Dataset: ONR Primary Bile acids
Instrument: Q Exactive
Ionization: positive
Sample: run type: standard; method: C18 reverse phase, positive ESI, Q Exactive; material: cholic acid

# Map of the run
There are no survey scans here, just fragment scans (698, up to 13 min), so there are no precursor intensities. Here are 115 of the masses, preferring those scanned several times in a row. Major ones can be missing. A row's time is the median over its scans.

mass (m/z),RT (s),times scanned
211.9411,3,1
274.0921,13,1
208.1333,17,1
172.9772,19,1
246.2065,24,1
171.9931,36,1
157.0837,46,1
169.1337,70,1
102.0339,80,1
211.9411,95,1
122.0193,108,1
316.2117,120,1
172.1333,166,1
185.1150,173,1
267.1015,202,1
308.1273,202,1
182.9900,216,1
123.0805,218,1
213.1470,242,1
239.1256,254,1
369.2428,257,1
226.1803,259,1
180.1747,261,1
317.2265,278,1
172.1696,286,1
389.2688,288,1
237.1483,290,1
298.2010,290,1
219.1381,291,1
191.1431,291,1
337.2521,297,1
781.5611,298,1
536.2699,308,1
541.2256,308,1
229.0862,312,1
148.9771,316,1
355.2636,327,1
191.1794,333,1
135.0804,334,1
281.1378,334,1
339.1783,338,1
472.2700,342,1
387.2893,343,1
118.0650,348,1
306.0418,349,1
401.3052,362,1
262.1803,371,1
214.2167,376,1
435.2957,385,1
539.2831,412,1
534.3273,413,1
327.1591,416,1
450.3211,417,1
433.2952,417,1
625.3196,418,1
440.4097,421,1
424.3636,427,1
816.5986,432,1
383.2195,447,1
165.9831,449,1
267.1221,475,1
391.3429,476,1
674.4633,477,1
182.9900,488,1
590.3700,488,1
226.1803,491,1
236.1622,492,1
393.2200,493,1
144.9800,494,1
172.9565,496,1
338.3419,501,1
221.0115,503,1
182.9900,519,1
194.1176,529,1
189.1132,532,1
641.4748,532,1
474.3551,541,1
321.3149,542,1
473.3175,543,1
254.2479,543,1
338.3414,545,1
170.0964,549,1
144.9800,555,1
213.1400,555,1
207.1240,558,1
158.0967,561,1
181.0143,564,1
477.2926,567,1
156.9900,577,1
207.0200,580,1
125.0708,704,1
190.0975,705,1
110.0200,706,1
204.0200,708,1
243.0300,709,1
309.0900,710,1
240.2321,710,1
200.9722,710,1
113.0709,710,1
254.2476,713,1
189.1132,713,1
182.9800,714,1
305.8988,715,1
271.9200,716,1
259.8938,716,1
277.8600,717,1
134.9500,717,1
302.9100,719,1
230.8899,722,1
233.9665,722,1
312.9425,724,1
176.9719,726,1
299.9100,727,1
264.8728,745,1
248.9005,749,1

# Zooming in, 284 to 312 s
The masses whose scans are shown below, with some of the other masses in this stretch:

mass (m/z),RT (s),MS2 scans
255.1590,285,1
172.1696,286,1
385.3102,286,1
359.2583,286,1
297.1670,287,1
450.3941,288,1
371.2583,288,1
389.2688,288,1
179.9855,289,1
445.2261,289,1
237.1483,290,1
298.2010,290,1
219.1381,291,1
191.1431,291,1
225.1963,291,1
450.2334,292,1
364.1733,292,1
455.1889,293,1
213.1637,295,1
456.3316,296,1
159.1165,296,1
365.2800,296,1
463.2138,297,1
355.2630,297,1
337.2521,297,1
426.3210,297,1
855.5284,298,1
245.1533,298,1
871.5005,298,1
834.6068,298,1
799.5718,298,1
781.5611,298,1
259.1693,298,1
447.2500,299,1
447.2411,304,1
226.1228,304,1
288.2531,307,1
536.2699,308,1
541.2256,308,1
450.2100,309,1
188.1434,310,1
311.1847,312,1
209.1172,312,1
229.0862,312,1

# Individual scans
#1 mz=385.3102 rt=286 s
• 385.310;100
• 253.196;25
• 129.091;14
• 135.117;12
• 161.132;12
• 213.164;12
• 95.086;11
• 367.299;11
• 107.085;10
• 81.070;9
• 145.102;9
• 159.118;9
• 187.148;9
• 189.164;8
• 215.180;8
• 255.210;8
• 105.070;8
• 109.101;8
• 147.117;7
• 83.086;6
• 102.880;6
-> Ion formula C26H41O2+; adduct and structure open.
Fragment ions:
81.070 C6H9+
83.086 C6H11+
95.086 C7H11+
105.070 C8H9+
107.085 C8H11+
109.101 C8H13+
129.091 C7H13O2+
135.117 C10H15+
145.102 C11H13+
147.117 C11H15+
159.118 C12H15+
161.132 C12H17+
187.148 C14H19+
189.164 C14H21+
213.164 C16H21+
215.180 C16H23+
253.196 C19H25+
255.210 C19H27+
367.299 C26H39O+ loss of H2O
385.310 C26H41O2+ precursor

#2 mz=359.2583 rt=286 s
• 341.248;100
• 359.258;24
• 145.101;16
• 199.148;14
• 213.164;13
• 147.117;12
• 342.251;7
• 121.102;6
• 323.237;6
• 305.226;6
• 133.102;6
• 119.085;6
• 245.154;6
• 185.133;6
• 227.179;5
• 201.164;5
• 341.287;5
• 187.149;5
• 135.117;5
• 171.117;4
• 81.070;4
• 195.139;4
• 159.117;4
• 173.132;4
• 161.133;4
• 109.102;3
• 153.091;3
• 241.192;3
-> Ion formula C23H35O3+; adduct and structure open. Likely class: Steroids and steroid derivatives.
Fragment ions:
81.070 C6H9+
119.085 C9H11+
121.102 C9H13+
133.102 C10H13+
135.117 C10H15+
145.101 C11H13+
147.117 C11H15+
171.117 C13H15+
185.133 C14H17+
187.149 C14H19+
199.148 C15H19+
201.164 C15H21+
213.164 C16H21+
227.179 C17H23+
245.154 C16H21O2+
305.226 C23H29+ loss of 3 H2O
323.237 C23H31O+ loss of 2 H2O
341.248 C23H33O2+ loss of H2O
359.258 C23H35O3+ precursor

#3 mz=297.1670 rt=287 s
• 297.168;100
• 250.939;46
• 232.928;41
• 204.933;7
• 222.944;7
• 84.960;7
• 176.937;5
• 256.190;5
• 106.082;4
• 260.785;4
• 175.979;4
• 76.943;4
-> Reads as inorganic or metal-containing ion.

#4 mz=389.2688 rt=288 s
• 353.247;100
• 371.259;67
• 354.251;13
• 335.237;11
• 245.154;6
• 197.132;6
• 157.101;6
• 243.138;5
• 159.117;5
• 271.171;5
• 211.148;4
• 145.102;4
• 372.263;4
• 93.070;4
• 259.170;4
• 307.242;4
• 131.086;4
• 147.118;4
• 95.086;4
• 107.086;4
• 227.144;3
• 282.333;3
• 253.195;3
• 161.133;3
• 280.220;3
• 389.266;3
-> Ion formula C24H37O4+; adduct and structure open. Likely class: Steroids and steroid derivatives.
Fragment ions:
93.070 C7H9+
145.102 C11H13+
157.101 C12H13+
159.117 C12H15+
197.132 C15H17+
211.148 C16H19+
243.138 C16H19O2+
245.154 C16H21O2+
335.237 C24H31O+ loss of 3 H2O
353.247 C24H33O2+ loss of 2 H2O
371.259 C24H35O3+ loss of H2O
389.266 C24H37O4+ precursor

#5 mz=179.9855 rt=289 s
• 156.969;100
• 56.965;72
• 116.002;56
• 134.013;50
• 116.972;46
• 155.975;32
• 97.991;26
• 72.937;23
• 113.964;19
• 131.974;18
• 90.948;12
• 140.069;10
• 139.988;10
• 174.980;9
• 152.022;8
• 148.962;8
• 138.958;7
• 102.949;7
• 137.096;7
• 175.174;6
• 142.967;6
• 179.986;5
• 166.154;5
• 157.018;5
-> Reads as inorganic or metal-containing ion.

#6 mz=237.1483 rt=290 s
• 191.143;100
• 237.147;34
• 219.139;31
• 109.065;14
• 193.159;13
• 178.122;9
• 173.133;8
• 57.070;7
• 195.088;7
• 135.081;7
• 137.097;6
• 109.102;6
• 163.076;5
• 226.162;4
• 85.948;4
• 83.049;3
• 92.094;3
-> Likely formula C14H20O3 ([M+H]+, ion C14H21O3+).
Fragment ions:
57.070 C4H9+
109.065 C7H9O+
109.102 C8H13+
135.081 C9H11O+
137.097 C9H13O+
163.076 C10H11O2+ loss of C4H10O
173.133 C13H17+ loss of CH2O2 + H2O
191.143 C13H19O+ loss of CH2O2
193.159 C13H21O+ loss of CO2
219.139 C14H19O2+ loss of H2O
237.147 C14H21O3+ precursor

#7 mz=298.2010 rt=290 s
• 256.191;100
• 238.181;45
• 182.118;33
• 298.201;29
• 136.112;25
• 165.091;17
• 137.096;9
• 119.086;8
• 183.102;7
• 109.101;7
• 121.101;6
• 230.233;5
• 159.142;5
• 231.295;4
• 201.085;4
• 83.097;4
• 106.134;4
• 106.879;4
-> Tentative composition C16H28NO4+.
Fragment ions:
109.101 C8H13+
119.086 C9H11+
121.101 C9H13+
136.112 C9H14N+
137.096 C9H13O+
165.091 C10H13O2+
182.118 C10H16NO2+
183.102 C10H15O3+
238.181 C14H24NO2+ loss of C2H4O2
256.191 C14H26NO3+ loss of C2H2O
298.201 C16H28NO4+ precursor

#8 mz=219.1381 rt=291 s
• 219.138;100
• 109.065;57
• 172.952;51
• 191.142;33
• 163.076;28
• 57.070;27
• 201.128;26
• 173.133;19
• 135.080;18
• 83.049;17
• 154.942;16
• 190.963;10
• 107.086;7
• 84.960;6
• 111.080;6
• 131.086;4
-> Appears at about the same time as scan 6, and the two masses fit one molecule, C14H20O3, as [M+H]+ there and [M+H-H2O]+ here. That would make the ion C14H19O2+.
Fragment ions:
57.070 C4H9+
83.049 C5H7O+
107.086 C8H11+
109.065 C7H9O+
111.080 C7H11O+
131.086 C10H11+ loss of C4H8O2
135.080 C9H11O+ loss of C5H8O
163.076 C10H11O2+ loss of C4H8
173.133 C13H17+ loss of CH2O2
191.142 C13H19O+ loss of CO
201.128 C14H17O+ loss of H2O
219.138 C14H19O2+ precursor

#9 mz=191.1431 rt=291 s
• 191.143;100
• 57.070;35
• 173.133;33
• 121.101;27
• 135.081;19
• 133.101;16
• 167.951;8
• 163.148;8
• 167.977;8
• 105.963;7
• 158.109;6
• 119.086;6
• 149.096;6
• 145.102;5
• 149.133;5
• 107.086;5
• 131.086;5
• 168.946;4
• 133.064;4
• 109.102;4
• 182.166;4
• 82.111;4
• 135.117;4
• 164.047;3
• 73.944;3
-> Ion formula C13H19O+; adduct and structure open.
Fragment ions:
57.070 C4H9+
107.086 C8H11+ loss of C5H8O
109.102 C8H13+ loss of C5H6O
119.086 C9H11+ loss of C4H8O
121.101 C9H13+ loss of C4H6O
131.086 C10H11+ loss of C3H8O
133.101 C10H13+ loss of C3H6O
135.081 C9H11O+ loss of C4H8
135.117 C10H15+ loss of C3H4O
145.102 C11H13+ loss of C2H6O
149.096 C10H13O+ loss of C3H6
149.133 C11H17+ loss of C2H2O
158.109 C12H14+•
163.148 C12H19+ loss of CO
173.133 C13H17+ loss of H2O
191.143 C13H19O+ precursor

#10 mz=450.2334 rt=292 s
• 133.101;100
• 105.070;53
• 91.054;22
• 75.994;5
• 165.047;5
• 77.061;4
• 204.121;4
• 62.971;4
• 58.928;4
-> Tentative composition C20H36NO10+. This ion alone may not settle the call.
Fragment ions:
77.061 C3H9O2+
91.054 C7H7+
105.070 C8H9+
133.101 C10H13+

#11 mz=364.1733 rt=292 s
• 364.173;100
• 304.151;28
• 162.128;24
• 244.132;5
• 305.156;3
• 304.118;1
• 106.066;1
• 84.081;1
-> Likely formula C17H27NO6 ([M+Na]+, ion C17H27NNaO6+).
Fragment ions:
106.066 C7H8N+
162.128 C11H16N+
244.132 C13H19NNaO2+
304.151 C15H23NNaO4+ loss of C2H4O2
364.173 C17H27NNaO6+ precursor

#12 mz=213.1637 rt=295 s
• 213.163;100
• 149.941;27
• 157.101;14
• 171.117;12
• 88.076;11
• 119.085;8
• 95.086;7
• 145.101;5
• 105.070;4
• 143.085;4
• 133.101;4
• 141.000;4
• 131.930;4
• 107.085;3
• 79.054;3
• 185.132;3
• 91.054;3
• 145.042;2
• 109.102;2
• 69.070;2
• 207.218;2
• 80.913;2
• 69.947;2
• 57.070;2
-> Tentative composition C16H21+.
Fragment ions:
57.070 C4H9+
69.070 C5H9+
79.054 C6H7+
91.054 C7H7+
95.086 C7H11+
105.070 C8H9+
107.085 C8H11+
109.102 C8H13+
119.085 C9H11+ loss of C7H10
133.101 C10H13+ loss of C6H8
143.085 C11H11+ loss of C5H10
145.101 C11H13+ loss of C5H8
157.101 C12H13+ loss of C4H8
171.117 C13H15+ loss of C3H6
185.132 C14H17+ loss of C2H4
213.163 C16H21+ precursor

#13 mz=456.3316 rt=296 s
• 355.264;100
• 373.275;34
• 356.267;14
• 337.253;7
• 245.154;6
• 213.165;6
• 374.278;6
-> Ranked ion formulas (unconfirmed): C25H46NO6+, score 0.48.

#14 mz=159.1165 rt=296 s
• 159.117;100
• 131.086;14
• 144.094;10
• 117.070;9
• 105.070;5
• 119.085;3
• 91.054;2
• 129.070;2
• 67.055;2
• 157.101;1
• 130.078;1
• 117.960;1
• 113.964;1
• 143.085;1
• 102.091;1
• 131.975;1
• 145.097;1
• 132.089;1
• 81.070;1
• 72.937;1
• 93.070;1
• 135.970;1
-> Ion formula C12H15+; adduct and structure open.
Fragment ions:
67.055 C5H7+ loss of C7H8
81.070 C6H9+ loss of C6H6
91.054 C7H7+ loss of C5H8
93.070 C7H9+ loss of C5H6
105.070 C8H9+ loss of C4H6
117.070 C9H9+ loss of C3H6
119.085 C9H11+ loss of C3H4
129.070 C10H9+ loss of C2H6
130.078 C10H10+•
131.086 C10H11+ loss of C2H4
143.085 C11H11+ loss of CH4
144.094 C11H12+•
159.117 C12H15+ precursor

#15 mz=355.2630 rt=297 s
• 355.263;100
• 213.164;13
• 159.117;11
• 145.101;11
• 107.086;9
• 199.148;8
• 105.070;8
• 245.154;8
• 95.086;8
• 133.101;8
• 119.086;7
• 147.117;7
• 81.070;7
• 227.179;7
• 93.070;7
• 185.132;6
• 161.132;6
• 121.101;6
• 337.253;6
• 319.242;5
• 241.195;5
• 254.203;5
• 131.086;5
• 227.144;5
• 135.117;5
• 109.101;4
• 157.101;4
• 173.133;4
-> Ion formula C24H35O2+; adduct and structure open.
Fragment ions:
81.070 C6H9+
93.070 C7H9+
95.086 C7H11+
105.070 C8H9+
107.086 C8H11+
109.101 C8H13+
119.086 C9H11+
121.101 C9H13+
131.086 C10H11+
133.101 C10H13+
135.117 C10H15+
145.101 C11H13+
147.117 C11H15+
157.101 C12H13+
159.117 C12H15+
161.132 C12H17+
173.133 C13H17+
185.132 C14H17+
199.148 C15H19+
213.164 C16H21+
227.144 C16H19O+
227.179 C17H23+
241.195 C18H25+
245.154 C16H21O2+
254.203 C19H26+•
319.242 C24H31+ loss of 2 H2O
337.253 C24H33O+ loss of H2O
355.263 C24H35O2+ precursor

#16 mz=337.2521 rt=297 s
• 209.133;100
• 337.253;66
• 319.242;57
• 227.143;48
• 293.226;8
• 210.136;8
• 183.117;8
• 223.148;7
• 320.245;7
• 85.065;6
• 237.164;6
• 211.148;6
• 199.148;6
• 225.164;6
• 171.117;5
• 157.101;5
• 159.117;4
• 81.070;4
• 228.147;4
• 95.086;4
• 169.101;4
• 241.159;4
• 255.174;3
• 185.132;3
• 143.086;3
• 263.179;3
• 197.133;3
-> Tentative composition C24H33O+.
Fragment ions:
81.070 C6H9+
85.065 C5H9O+
157.101 C12H13+
159.117 C12H15+
171.117 C13H15+
183.117 C14H15+
199.148 C15H19+
209.133 C16H17+
211.148 C16H19+
223.148 C17H19+
225.164 C17H21+
227.143 C16H19O+
237.164 C18H21+
293.226 C22H29+ loss of C2H4O
319.242 C24H31+ loss of H2O
337.253 C24H33O+ precursor

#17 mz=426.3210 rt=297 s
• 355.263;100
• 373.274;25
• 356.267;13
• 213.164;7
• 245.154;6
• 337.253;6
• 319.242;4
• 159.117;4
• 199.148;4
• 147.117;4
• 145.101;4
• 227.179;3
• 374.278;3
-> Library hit: cholic acid; C24H40O5; [M+NH4]+; CC(CCC(=O)O)C1CCC2C3C(O)CC4CC(O)CCC4(C)C3CC(O)C12C. (Lipids and lipid-like molecules / Steroids and steroid derivatives).
Fragment ions:
145.101 C11H13+
147.117 C11H15+
159.117 C12H15+
199.148 C15H19+
213.164 C16H21+
227.179 C17H23+
337.253 C24H33O+
355.263 C24H35O2+
373.274 C24H37O3+ loss of 2 H2O + NH3

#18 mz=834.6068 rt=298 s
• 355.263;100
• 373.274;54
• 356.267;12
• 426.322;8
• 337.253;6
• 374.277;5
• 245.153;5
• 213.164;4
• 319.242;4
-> Appears at about the same time as scan 17, and together they fit one molecule, C24H40O5, as [M+NH4]+ there and [2M+NH4]+ here. That would make the ion C48H84NO10+.
Fragment ions:
245.153 C16H21O2+
337.253 C24H33O+
355.263 C24H35O2+
373.274 C24H37O3+
426.322 C24H44NO5+

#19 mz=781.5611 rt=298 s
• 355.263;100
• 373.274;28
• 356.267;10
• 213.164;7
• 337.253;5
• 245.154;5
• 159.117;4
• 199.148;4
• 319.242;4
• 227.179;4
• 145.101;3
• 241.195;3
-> Ion formula C48H77O8+; adduct and structure open. Likely class: Steroids and steroid derivatives.
Fragment ions:
159.117 C12H15+
199.148 C15H19+
213.164 C16H21+
245.154 C16H21O2+
319.242 C24H31+
337.253 C24H33O+
355.263 C24H35O2+
373.274 C24H37O3+

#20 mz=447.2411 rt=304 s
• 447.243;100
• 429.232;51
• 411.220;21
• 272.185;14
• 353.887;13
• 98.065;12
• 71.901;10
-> Losses from the precursor: H2O to 429.232, 2 H2O to 411.220.

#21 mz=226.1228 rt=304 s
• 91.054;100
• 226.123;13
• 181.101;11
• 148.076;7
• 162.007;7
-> Ion formula C15H16NO+; adduct and structure open.
Fragment ions:
91.054 C7H7+
148.076 C9H10NO+ loss of C6H6
181.101 C14H13+ loss of CH3NO
226.123 C15H16NO+ precursor

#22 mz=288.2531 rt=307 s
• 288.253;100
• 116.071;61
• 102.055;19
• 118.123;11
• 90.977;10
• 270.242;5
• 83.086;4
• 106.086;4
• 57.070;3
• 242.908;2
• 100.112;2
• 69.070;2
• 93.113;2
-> Likely formula C16H33NO3 ([M+H]+, ion C16H34NO3+).
Fragment ions:
57.070 C4H9+
83.086 C6H11+
102.055 C4H8NO2+
106.086 C4H12NO2+
116.071 C5H10NO2+
118.123 C6H16NO+
270.242 C16H32NO2+ loss of H2O
288.253 C16H34NO3+ precursor

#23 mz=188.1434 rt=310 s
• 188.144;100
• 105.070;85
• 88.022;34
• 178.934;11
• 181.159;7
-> Ion formula C13H18N+; adduct and structure open.
Fragment ions:
105.070 C8H9+ loss of C5H9N
188.144 C13H18N+ precursor

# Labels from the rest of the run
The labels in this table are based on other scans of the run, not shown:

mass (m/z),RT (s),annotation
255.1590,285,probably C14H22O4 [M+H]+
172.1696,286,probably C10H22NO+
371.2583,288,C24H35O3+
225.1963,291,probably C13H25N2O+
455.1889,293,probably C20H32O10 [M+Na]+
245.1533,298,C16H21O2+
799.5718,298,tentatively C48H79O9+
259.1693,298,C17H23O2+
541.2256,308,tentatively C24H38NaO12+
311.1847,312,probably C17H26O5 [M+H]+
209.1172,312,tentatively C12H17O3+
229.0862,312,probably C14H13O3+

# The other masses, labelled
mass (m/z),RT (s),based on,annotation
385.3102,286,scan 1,C26H41O2+
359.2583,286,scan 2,C23H35O3+
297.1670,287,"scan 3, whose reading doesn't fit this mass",unlabelled
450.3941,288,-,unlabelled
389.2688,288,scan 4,C24H37O4+
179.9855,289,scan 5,probably an inorganic or metal-containing ion
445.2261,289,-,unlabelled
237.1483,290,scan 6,probably C14H20O3 [M+H]+
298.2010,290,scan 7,tentatively C16H28NO4+
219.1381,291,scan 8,C14H19O2+
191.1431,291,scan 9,C13H19O+
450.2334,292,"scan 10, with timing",probably [M+NH4]+ of the molecule that gives 455.1889 (C20H32O10)
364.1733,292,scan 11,probably C17H27NO6 [M+Na]+
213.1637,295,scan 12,tentatively C16H21+
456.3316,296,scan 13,unlabelled
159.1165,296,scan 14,C12H15+
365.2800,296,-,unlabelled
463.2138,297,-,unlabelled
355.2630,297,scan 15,C24H35O2+
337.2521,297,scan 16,tentatively C24H33O+
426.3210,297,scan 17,"putatively cholic acid, C24H40O5 [M+NH4]+"
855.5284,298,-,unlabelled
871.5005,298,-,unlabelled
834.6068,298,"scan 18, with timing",probably [2M+NH4]+ of the molecule that gives 426.3210 (putatively cholic acid)
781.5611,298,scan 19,C48H77O8+
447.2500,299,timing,probably [M+K]+ of the molecule that gives 426.3210 (putatively cholic acid)
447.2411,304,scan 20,unlabelled
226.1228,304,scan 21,C15H16NO+
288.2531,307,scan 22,probably C16H33NO3 [M+H]+
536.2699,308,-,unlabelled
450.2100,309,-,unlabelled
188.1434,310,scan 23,C13H18N+

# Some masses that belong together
- At 293 s, 2 masses probably come from one molecule, C20H32O10: 455.1889 [M+Na]+ and 450.2334 [M+NH4]+.
- At 297 s, 3 masses probably come from one molecule, putatively cholic acid (C24H40O5): 426.3210 [M+NH4]+, 447.2500 [M+K]+ and 834.6068 [2M+NH4]+.